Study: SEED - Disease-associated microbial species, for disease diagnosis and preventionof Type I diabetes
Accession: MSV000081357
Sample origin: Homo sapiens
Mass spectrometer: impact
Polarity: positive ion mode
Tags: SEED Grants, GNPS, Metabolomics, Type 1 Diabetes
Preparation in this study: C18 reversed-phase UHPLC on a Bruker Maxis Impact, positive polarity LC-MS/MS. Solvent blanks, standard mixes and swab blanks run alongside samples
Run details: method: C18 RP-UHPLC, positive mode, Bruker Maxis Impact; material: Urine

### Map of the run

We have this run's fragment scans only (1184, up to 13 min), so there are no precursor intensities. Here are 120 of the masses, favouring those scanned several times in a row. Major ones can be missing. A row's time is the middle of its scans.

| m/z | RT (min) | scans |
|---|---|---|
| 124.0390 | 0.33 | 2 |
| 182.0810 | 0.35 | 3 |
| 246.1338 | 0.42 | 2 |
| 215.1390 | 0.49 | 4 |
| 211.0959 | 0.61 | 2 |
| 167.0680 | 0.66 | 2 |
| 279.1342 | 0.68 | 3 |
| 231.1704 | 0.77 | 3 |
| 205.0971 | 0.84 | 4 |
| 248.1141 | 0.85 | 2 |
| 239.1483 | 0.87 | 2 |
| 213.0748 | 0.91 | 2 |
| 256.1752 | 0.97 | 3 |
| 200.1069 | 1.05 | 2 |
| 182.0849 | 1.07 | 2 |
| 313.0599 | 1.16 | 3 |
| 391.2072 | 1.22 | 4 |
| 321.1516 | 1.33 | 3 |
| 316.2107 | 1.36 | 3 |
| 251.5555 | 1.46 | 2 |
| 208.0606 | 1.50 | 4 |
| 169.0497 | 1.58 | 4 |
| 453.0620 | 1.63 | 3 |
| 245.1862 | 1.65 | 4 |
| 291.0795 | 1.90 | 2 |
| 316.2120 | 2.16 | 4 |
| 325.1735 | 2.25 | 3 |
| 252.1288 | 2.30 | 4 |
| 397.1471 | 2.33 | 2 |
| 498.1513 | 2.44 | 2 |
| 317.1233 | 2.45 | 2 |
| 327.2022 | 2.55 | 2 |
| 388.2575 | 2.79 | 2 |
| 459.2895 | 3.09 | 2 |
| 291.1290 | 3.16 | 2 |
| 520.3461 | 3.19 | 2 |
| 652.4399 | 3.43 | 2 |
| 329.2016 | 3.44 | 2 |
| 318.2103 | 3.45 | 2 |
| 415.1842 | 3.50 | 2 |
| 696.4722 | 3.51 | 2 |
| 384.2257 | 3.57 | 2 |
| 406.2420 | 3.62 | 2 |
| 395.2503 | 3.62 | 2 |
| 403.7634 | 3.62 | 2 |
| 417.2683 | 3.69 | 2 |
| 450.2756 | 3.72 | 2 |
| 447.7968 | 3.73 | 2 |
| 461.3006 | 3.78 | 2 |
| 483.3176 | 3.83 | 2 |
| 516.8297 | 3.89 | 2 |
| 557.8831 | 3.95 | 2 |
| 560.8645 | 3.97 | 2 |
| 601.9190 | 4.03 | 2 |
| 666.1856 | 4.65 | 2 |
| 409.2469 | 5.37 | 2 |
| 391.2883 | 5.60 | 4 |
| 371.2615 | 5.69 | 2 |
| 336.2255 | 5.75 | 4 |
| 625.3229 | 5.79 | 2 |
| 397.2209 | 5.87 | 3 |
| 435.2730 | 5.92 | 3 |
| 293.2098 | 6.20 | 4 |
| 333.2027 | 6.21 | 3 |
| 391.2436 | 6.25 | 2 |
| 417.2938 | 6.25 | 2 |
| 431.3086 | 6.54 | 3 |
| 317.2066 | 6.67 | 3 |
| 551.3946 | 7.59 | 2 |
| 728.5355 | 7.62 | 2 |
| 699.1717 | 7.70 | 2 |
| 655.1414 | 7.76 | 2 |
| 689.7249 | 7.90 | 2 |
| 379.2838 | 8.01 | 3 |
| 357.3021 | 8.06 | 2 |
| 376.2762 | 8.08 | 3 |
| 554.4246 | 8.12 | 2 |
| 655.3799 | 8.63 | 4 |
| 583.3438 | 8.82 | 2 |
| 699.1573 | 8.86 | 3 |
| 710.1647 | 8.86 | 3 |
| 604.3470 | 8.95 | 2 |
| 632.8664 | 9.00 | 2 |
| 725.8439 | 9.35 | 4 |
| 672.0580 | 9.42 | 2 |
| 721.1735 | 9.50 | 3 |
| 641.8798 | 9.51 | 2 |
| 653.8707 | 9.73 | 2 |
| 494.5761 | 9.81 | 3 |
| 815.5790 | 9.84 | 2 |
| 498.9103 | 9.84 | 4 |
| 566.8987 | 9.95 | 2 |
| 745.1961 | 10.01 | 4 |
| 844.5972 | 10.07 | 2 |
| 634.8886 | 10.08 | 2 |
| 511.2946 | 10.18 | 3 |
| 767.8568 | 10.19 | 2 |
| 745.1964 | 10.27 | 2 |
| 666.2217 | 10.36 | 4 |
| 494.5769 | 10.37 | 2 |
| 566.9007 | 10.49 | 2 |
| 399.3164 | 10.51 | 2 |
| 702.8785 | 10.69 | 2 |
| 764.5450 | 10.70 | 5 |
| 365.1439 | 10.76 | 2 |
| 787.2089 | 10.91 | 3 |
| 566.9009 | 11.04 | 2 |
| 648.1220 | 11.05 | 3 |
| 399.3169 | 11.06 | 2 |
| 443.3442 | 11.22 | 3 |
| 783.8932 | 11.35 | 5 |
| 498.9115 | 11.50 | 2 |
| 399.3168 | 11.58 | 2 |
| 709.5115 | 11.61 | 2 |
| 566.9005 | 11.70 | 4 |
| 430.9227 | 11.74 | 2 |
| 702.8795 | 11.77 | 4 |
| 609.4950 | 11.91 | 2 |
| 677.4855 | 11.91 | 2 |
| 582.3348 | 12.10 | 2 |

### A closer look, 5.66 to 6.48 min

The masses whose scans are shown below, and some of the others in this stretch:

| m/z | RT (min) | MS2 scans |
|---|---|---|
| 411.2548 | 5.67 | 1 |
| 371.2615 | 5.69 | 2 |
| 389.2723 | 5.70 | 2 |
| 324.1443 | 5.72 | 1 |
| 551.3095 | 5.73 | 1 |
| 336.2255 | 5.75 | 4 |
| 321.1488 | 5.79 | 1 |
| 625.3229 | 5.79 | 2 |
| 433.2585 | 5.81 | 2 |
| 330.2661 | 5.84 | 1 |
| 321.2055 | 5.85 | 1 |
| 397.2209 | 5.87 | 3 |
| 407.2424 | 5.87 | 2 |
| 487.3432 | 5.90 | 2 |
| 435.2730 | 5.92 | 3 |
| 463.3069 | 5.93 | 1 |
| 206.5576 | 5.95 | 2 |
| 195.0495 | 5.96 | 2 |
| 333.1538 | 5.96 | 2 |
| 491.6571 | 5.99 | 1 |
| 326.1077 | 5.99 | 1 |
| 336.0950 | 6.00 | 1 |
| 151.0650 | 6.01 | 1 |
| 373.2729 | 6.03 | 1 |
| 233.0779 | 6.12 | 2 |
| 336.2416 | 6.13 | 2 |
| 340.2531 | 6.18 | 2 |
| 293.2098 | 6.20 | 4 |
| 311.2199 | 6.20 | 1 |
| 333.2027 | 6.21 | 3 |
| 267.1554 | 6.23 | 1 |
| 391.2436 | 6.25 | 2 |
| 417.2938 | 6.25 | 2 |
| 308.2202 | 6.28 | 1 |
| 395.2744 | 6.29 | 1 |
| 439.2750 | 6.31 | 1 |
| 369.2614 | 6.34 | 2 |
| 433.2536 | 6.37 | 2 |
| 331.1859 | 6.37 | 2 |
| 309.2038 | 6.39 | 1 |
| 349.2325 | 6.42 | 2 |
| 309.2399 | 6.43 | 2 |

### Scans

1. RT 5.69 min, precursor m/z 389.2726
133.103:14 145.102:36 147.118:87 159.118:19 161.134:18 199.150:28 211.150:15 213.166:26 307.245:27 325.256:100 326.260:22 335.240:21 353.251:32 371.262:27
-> Tentatively 3,12-Diketocholanic acid, CC(CCC(=O)O)C1CCC2C3CCC4CC(=O)CCC4(C)C3CC(=O)C12C (C24H36O4, [M+H]+).
Assigned peaks: 133.103 = C10H13+; 145.102 = C11H13+; 147.118 = C11H15+; 159.118 = C12H15+; 161.134 = C12H17+; 199.150 = C15H19+ (C9H18O4 lost); 211.150 = C16H19+ (C8H18O4 lost); 213.166 = C16H21+ (C8H16O4 lost); 307.245 = C23H31+; 325.256 = C23H33O+ (CH2O2 + H2O lost); 335.240 = C24H31O+ (3 H2O lost); 353.251 = C24H33O2+ (2 H2O lost); 371.262 = C24H35O3+ (H2O lost)
Ranked candidates for C24H36O4 [M+H]+: 3,12-Diketocholanic acid, CC(CCC(=O)O)C1CCC2C3CCC4CC(=O)CCC4(C)C3CC(=O)C12C 0.69; 7,12-Dioxo-5beta-cholan-24-oic acid, CC(CCC(=O)O)C1CCC2C3C(=O)CC4CCCCC4(C)C3CC(=O)C12C 0.03; other 0.28

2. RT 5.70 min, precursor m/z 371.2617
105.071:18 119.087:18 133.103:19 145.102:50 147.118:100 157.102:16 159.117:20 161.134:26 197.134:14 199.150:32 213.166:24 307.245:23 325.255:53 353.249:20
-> Elutes with scan 1, and the two masses fit one molecule, C24H36O4, as [M+H]+ there and [M+H-H2O]+ here. That would make the ion C24H35O3+.
Assigned peaks: 105.071 = C8H9+; 119.087 = C9H11+; 145.102 = C11H13+; 147.118 = C11H15+; 157.102 = C12H13+; 159.117 = C12H15+; 161.134 = C12H17+; 197.134 = C15H17+ (C9H18O3 lost); 199.150 = C15H19+ (C9H16O3 lost); 213.166 = C16H21+ (C8H14O3 lost); 307.245 = C23H31+ (CH2O2 + H2O lost); 325.255 = C23H33O+ (CH2O2 lost); 353.249 = C24H33O2+ (H2O lost)

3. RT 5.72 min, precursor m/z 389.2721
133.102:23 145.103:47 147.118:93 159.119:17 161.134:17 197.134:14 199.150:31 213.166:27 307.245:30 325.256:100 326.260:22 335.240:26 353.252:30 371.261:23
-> Ion formula C24H37O4+; adduct and structure open. Likely class: Steroids and steroid derivatives.
Assigned peaks: 133.102 = C10H13+; 145.103 = C11H13+; 147.118 = C11H15+; 159.119 = C12H15+; 161.134 = C12H17+; 197.134 = C15H17+ (C9H20O4 lost); 199.150 = C15H19+ (C9H18O4 lost); 213.166 = C16H21+ (C8H16O4 lost); 307.245 = C23H31+; 325.256 = C23H33O+ (CH2O2 + H2O lost); 335.240 = C24H31O+ (3 H2O lost); 371.261 = C24H35O3+ (H2O lost)

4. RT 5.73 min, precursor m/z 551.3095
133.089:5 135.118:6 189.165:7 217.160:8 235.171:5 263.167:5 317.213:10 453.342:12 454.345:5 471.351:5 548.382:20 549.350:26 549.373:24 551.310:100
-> By mass alone: 135.118 C10H15+.

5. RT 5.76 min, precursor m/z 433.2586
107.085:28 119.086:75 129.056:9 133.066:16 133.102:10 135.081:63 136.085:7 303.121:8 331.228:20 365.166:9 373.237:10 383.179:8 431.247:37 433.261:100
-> Tentative composition C25H37O6+.
Assigned peaks: 107.085 = C8H11+; 119.086 = C9H11+; 129.056 = C6H9O3+; 133.066 = C9H9O+; 133.102 = C10H13+; 135.081 = C9H11O+; 303.121 = C17H19O5+ (C8H18O lost); 331.228 = C21H31O3+ (C4H6O3 lost); 373.237 = C23H33O4+ (C2H4O2 lost); 433.261 = C25H37O6+ (precursor)

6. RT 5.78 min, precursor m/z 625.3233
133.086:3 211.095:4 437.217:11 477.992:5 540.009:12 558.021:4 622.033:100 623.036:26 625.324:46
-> Tentative composition C30H50NaO12+. A better scan would help confirm this. Some main peaks are unassigned, so the spectrum may be mixed.

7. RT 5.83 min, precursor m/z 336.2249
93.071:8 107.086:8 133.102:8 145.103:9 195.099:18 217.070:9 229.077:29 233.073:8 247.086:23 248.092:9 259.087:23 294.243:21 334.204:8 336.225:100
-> By mass alone: 107.086 C8H11+, 93.071 C7H9+.

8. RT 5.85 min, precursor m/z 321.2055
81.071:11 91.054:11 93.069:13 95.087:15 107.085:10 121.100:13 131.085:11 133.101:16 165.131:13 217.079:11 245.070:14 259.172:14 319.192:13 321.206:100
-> Ion C19H29O4+, likely [M+H]+ of C19H28O4; structure open.
Assigned peaks: 81.071 = C6H9+; 91.054 = C7H7+; 93.069 = C7H9+; 95.087 = C7H11+; 107.085 = C8H11+; 121.100 = C9H13+; 131.085 = C10H11+ (C9H18O4 lost); 133.101 = C10H13+ (C9H16O4 lost); 259.172 = C17H23O2+ (C2H6O2 lost); 321.206 = C19H29O4+ (precursor)

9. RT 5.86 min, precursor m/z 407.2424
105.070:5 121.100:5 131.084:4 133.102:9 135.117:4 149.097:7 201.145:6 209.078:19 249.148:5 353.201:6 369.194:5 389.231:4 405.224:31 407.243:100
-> Tentative composition C23H35O6+.
Assigned peaks: 105.070 = C8H9+; 121.100 = C9H13+; 131.084 = C10H11+; 133.102 = C10H13+; 135.117 = C10H15+; 149.097 = C10H13O+; 209.078 = C11H13O4+ (C12H22O2 lost); 249.148 = C15H21O3+ (C8H14O3 lost); 389.231 = C23H33O5+ (H2O lost); 407.243 = C23H35O6+ (precursor)

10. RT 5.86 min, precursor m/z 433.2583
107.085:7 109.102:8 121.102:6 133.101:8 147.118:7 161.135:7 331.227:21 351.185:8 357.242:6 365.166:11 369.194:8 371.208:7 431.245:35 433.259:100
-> By mass alone: 109.102 C8H13+.

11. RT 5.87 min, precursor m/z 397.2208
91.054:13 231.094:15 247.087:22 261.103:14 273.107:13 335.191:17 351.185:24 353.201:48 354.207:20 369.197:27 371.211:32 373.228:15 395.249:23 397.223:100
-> No confident match or formula.

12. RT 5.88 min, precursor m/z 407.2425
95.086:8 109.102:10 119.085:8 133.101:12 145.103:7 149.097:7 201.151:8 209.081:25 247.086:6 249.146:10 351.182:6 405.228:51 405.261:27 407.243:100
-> Tentative composition C23H35O6+. A better scan would help confirm this.
Assigned peaks: 95.086 = C7H11+; 109.102 = C8H13+; 119.085 = C9H11+; 133.101 = C10H13+; 145.103 = C11H13+; 149.097 = C10H13O+; 209.081 = C11H13O4+ (C12H22O2 lost); 249.146 = C15H21O3+ (C8H14O3 lost); 351.182 = C19H27O6+ (C4H8 lost); 407.243 = C23H35O6+ (precursor)

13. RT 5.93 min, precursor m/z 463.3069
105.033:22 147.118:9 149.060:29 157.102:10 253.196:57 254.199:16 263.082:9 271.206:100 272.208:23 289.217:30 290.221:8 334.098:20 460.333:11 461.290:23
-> Tentative composition C27H43O6+.
Assigned peaks: 105.033 = C7H5O+; 147.118 = C11H15+; 149.060 = C9H9O2+; 157.102 = C12H13+; 253.196 = C19H25+; 271.206 = C19H27O+ (C8H16O5 lost); 289.217 = C19H29O2+ (C8H14O4 lost)

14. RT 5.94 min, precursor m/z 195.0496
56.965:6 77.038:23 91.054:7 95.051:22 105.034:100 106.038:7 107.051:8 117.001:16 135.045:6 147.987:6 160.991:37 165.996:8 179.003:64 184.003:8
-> Precursor loses C6H6 to 117.001. By mass alone: 95.051 C6H7O+.

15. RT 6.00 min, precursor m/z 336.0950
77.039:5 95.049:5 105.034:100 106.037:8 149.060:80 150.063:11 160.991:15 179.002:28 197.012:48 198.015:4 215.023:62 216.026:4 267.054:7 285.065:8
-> Probably not a sample metabolite as such: calcium adduct ion, CaC11H22NO8+.

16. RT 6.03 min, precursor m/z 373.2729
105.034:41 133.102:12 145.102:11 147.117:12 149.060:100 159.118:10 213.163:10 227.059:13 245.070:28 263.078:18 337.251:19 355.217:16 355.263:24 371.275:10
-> Tentative composition C24H37O3+. Likely class: Steroids and steroid derivatives.
Assigned peaks: 105.034 = C7H5O+; 133.102 = C10H13+; 145.102 = C11H13+; 147.117 = C11H15+; 149.060 = C9H9O2+; 159.118 = C12H15+; 213.163 = C16H21+ (C8H16O3 lost); 337.251 = C24H33O+ (2 H2O lost); 355.263 = C24H35O2+ (H2O lost)

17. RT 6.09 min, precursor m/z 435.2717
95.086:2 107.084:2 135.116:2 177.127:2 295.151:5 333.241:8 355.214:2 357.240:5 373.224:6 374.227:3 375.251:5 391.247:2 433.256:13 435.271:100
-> Precursor loses C2H4O2 to 375.251. Formula candidates: C20H39N2O8+, score 0.12.

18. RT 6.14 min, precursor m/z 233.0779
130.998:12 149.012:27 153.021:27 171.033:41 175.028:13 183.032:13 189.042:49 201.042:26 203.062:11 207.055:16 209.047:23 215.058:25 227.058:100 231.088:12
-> Probably not a sample metabolite as such: calcium adduct ion, CaC8H19NO2S+. A better scan would help confirm this.

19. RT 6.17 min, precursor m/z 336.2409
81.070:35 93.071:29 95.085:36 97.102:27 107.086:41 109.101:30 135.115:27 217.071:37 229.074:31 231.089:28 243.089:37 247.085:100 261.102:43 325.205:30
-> Probably not a sample metabolite as such: calcium adduct ion, CaC15H38NO4+.

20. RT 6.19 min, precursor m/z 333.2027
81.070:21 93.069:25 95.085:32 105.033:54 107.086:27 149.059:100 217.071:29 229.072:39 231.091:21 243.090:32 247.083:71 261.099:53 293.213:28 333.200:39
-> Tentative composition C20H29O4+. A better scan would help confirm this.
Assigned peaks: 81.070 = C6H9+; 93.069 = C7H9+; 95.085 = C7H11+; 105.033 = C7H5O+; 107.086 = C8H11+; 149.059 = C9H9O2+ (C11H20O2 lost)

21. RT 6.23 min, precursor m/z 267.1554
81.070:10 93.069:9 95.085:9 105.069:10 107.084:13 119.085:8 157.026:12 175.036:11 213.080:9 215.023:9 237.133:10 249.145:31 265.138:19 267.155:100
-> Tentative composition C13H24NaO4+. A better scan would help confirm this.

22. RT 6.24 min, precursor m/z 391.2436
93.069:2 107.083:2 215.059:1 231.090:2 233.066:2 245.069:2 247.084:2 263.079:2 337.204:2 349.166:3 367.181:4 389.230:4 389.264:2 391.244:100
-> Tentative composition C21H36NaO5+. Another ion of the same compound would help confirm this.

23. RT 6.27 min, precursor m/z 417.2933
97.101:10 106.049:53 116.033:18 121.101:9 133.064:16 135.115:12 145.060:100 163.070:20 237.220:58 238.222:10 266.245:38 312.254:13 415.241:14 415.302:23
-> Ion C21H41N2O6+, likely [M+H]+ of C21H40N2O6; structure open.
Assigned peaks: 97.101 = C7H13+; 106.049 = C3H8NO3+; 116.033 = C4H6NO3+; 121.101 = C9H13+; 133.064 = C9H9O+; 145.060 = C5H9N2O3+; 163.070 = C5H11N2O4+; 237.220 = C16H29O+ (C5H12N2O5 lost); 266.245 = C17H32NO+ (C4H9NO5 lost); 312.254 = C18H34NO3+ (C3H7NO3 lost)
Ranked candidates for C21H40N2O6 [M+H]+: CCCCCCCCCCCCCC(O)CC(=O)NCC(=O)NC(CO)C(=O)O (in silico) 0.17; CC(C)CCCCCCCCCCC(O)CC(=O)NCC(=O)NC(CO)C(=O)O (in silico) 0.05; other 0.78

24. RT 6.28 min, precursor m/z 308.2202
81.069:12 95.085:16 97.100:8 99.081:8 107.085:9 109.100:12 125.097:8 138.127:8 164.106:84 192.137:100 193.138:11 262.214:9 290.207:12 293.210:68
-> Ion C18H30NO3+, likely [M+H]+ of C18H29NO3; structure open. A better scan would help confirm this.
Assigned peaks: 81.069 = C6H9+; 95.085 = C7H11+; 97.100 = C7H13+; 99.081 = C6H11O+; 107.085 = C8H11+; 109.100 = C8H13+ (C10H17NO3 lost); 125.097 = C8H13O+ (C10H17NO2 lost); 138.127 = C9H16N+ (C9H14O3 lost); 164.106 = C10H14NO+ (C8H16O2 lost); 192.137 = C12H18NO+ (C6H12O2 lost); 262.214 = C17H28NO+ (CH2O2 lost)
Ranked candidates for C18H29NO3 [M+H]+: CCCCCc1ccc(C(=O)CCCCCCCC(=O)O)[nH]1 (in silico) 0.12; other 0.88

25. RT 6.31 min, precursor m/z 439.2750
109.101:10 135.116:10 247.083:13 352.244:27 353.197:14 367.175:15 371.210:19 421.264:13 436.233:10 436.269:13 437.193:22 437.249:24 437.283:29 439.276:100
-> Elutes with scan 23, and the two masses fit one molecule, C21H40N2O6, as [M+H]+ there and [M+Na]+ here. The ion is then C21H40N2NaO6+.
Assigned peaks: 109.101 = C8H13+; 421.264 = C21H38N2NaO5+ (H2O lost); 439.276 = C21H40N2NaO6+ (precursor)

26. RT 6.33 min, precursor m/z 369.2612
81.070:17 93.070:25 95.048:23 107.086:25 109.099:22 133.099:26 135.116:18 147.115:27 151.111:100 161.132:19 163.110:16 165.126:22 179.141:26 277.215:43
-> Likely the lipid MG 18:3;O (C21H36O5, [M+H]+).
Assigned peaks: 81.070 = C6H9+; 93.070 = C7H9+; 95.048 = C6H7O+; 107.086 = C8H11+; 109.099 = C8H13+; 135.116 = C10H15+; 147.115 = C11H15+; 151.111 = C10H15O+; 161.132 = C12H17+; 163.110 = C11H15O+; 165.126 = C11H17O+; 179.141 = C12H19O+ (C9H18O4 lost); 277.215 = C18H29O2+ (C3H8O3 lost)

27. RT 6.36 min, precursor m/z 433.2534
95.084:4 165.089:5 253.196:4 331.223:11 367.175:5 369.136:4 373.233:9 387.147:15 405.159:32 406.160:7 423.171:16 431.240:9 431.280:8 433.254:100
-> Precursor loses C2H4O2 to 373.233.

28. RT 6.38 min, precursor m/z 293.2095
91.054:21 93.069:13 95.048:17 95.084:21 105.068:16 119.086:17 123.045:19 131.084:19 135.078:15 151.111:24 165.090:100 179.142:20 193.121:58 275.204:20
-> Ion formula C18H29O3+; adduct and structure open.
Assigned peaks: 91.054 = C7H7+; 93.069 = C7H9+; 95.048 = C6H7O+ (C12H22O2 lost); 95.084 = C7H11+ (C11H18O3 lost); 105.068 = C8H9+ (C10H20O3 lost); 119.086 = C9H11+ (C9H18O3 lost); 123.045 = C7H7O2+ (C11H22O lost); 131.084 = C10H11+ (C8H18O3 lost); 151.111 = C10H15O+ (C8H14O2 lost); 165.090 = C10H13O2+ (C8H16O lost); 179.142 = C12H19O+ (C6H10O2 lost); 193.121 = C12H17O2+ (C6H12O lost)

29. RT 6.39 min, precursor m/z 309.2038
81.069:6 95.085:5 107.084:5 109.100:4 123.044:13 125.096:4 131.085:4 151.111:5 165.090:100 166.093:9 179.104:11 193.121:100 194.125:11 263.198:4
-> Ion C18H29O4+, likely [M+H]+ of C18H28O4; structure open.
Assigned peaks: 81.069 = C6H9+; 95.085 = C7H11+; 107.084 = C8H11+; 123.044 = C7H7O2+ (C11H22O2 lost); 151.111 = C10H15O+ (C8H14O3 lost); 165.090 = C10H13O2+ (C8H16O2 lost); 193.121 = C12H17O2+ (C6H12O2 lost); 263.198 = C17H27O2+ (CH2O2 lost)

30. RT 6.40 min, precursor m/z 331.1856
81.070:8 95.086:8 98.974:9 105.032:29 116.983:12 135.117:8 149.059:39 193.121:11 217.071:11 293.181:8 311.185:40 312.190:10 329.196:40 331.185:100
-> Elutes with scan 29, and together they fit one molecule, C18H28O4, as [M+H]+ there and [M+Na]+ here. That would make the ion C18H28NaO4+.

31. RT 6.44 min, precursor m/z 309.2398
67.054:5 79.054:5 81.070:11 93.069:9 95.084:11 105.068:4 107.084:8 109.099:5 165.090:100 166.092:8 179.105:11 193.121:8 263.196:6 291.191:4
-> Ion formula C19H33O3+; adduct and structure open. A better scan would help confirm this.
Assigned peaks: 67.054 = C5H7+; 79.054 = C6H7+; 81.070 = C6H9+; 93.069 = C7H9+; 95.084 = C7H11+; 105.068 = C8H9+; 165.090 = C10H13O2+ (C9H20O lost); 179.105 = C11H15O2+ (C8H18O lost); 193.121 = C12H17O2+ (C7H16O lost)

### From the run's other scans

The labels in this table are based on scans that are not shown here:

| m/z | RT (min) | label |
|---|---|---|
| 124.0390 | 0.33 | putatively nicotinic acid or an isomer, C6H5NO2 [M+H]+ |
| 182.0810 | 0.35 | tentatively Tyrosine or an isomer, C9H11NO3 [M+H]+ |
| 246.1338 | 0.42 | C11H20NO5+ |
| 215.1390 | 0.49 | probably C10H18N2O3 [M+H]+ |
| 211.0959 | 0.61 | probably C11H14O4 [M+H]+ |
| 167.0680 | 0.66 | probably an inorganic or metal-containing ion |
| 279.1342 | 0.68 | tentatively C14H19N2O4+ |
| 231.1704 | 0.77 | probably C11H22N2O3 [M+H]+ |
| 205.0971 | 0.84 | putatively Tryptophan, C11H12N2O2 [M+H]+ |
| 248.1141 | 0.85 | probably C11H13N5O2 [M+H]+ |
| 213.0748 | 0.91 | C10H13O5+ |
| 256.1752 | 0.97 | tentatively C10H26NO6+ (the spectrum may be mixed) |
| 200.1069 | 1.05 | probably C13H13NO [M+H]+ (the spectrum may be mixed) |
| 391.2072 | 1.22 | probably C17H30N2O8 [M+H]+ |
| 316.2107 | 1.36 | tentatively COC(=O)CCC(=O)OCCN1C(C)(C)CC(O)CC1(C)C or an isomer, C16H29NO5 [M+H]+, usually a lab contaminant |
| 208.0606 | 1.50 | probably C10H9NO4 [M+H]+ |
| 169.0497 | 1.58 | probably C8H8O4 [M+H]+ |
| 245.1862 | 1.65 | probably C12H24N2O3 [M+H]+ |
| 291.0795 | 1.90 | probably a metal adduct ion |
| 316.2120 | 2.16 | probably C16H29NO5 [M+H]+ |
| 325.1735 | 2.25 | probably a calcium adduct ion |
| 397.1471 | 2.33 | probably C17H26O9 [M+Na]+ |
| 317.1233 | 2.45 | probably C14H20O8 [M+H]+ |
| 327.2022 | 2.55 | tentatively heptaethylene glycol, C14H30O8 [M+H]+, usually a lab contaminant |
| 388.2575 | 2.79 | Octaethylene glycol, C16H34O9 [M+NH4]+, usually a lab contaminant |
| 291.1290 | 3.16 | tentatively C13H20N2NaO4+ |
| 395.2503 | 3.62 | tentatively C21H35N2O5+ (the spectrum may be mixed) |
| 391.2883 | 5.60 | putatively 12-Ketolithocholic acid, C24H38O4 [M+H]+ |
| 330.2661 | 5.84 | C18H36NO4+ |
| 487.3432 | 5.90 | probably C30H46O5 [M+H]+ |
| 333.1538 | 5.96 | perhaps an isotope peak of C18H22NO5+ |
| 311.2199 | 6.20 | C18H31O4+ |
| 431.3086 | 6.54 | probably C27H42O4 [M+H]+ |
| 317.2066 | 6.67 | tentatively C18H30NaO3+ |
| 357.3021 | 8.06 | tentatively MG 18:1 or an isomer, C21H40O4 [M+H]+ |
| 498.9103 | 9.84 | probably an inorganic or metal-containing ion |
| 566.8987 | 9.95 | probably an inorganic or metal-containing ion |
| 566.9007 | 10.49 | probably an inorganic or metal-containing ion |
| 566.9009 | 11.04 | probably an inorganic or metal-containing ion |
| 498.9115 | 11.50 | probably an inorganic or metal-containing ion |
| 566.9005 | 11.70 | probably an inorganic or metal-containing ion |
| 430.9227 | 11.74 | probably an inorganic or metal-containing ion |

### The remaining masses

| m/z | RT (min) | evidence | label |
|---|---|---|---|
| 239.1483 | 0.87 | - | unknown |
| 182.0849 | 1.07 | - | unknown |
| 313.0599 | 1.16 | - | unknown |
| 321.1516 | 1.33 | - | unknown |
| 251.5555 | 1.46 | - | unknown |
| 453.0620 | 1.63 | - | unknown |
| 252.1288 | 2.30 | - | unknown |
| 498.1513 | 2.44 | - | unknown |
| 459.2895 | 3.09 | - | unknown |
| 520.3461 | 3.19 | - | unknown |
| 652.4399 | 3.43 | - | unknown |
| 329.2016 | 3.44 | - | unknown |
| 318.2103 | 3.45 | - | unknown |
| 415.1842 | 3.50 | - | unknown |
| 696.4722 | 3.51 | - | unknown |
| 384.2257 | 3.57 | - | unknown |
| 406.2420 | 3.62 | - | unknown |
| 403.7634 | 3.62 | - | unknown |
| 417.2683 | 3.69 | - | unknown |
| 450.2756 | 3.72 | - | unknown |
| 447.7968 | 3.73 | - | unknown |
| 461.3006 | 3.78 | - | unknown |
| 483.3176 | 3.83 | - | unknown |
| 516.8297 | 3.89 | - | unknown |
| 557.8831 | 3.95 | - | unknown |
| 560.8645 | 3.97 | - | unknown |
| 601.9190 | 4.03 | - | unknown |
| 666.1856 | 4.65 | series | probably an ethoxylated polymer, one of a series 44.026 Da apart in neutral mass |
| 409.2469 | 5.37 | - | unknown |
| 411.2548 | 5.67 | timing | probably [M+Na]+ of the molecule that gives 389.2723 (tentatively 3,12-Diketocholanic acid) |
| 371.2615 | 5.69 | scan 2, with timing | probably [M+H-H2O]+ of the molecule that gives 389.2723 (tentatively 3,12-Diketocholanic acid) |
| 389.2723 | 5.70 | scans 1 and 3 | tentatively 3,12-Diketocholanic acid, C24H36O4 [M+H]+ |
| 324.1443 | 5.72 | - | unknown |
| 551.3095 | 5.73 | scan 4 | unknown |
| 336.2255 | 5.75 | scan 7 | unknown |
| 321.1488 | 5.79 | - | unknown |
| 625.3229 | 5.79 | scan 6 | tentatively C30H50NaO12+ (the spectrum may be mixed) |
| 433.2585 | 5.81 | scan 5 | tentatively C25H37O6+ |
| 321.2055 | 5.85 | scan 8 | probably C19H28O4 [M+H]+ |
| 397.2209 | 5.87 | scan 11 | unknown |
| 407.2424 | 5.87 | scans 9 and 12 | tentatively C23H35O6+ |
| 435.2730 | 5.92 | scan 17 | unknown |
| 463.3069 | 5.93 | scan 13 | tentatively C27H43O6+ |
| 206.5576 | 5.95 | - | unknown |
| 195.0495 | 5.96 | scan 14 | unknown |
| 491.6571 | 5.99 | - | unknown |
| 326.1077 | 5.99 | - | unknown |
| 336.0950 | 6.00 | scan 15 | probably a calcium adduct ion |
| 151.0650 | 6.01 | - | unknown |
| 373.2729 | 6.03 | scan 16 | tentatively C24H37O3+ |
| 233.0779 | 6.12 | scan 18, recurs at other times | probably a calcium adduct ion (perhaps background, or a peak's tail) |
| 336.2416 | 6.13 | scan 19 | probably a calcium adduct ion |
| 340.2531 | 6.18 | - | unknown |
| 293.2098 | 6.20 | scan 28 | C18H29O3+ |
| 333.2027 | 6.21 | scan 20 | tentatively C20H29O4+ |
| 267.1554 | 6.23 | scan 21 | tentatively C13H24NaO4+ |
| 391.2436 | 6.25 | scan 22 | tentatively C21H36NaO5+ |
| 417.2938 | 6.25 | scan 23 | probably C21H40N2O6 [M+H]+ |
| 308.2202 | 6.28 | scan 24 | probably C18H29NO3 [M+H]+ |
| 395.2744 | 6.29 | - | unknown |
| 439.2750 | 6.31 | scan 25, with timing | probably [M+Na]+ of the molecule that gives 417.2938 (C21H40N2O6) |
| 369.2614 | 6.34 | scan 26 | likely MG 18:3;O, C21H36O5 [M+H]+ |
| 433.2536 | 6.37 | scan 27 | unknown |
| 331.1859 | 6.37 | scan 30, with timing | probably [M+Na]+ of the molecule that gives 309.2038 (C18H28O4) |
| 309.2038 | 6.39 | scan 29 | probably C18H28O4 [M+H]+ |
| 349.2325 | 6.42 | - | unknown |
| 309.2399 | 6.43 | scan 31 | probably C19H33O3+ |
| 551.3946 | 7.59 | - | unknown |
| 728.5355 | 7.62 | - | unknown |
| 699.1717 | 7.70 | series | probably an ethoxylated polymer, one of a series 44.026 Da apart in neutral mass |
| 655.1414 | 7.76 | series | probably an ethoxylated polymer, one of a series 44.026 Da apart in neutral mass |
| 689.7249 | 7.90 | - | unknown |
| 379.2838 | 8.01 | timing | probably [M+Na]+ of the molecule that gives 357.3021 (tentatively MG 18:1 or an isomer) |
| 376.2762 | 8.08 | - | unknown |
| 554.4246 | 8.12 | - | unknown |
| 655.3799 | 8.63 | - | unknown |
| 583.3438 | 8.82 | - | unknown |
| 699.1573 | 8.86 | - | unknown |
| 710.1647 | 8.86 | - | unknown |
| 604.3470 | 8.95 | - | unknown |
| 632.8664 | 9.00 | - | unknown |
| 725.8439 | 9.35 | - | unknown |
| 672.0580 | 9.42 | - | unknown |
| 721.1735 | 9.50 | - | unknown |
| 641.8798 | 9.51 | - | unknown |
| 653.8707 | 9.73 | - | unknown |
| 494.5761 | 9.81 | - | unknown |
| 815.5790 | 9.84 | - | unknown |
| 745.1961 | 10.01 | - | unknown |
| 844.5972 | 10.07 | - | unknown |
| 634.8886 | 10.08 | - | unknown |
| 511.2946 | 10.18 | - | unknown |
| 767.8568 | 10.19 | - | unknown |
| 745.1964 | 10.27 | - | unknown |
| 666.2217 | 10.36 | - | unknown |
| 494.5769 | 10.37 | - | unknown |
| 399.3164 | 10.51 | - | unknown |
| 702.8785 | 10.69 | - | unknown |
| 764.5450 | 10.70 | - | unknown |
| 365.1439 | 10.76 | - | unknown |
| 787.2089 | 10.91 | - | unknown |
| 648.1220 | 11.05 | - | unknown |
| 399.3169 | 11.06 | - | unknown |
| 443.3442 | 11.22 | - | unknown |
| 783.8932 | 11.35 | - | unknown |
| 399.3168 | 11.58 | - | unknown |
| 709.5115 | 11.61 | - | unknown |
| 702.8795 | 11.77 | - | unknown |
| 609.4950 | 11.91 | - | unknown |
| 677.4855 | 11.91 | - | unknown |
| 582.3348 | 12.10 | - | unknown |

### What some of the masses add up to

- At 5.70 min, 3 masses probably come from one molecule, tentatively 3,12-Diketocholanic acid (C24H36O4): 389.2723 [M+H]+, 411.2548 [M+Na]+ and 371.2615 [M+H-H2O]+.
- At 6.25 min, 2 masses probably come from one molecule, C21H40N2O6: 417.2938 [M+H]+ and 439.2750 [M+Na]+.
- At 6.39 min, 2 masses probably come from one molecule, C18H28O4: 309.2038 [M+H]+ and 331.1859 [M+Na]+.
- At 8.06 min, 2 masses probably come from one molecule, tentatively MG 18:1 or an isomer (C21H40O4): 357.3021 [M+H]+ and 379.2838 [M+Na]+.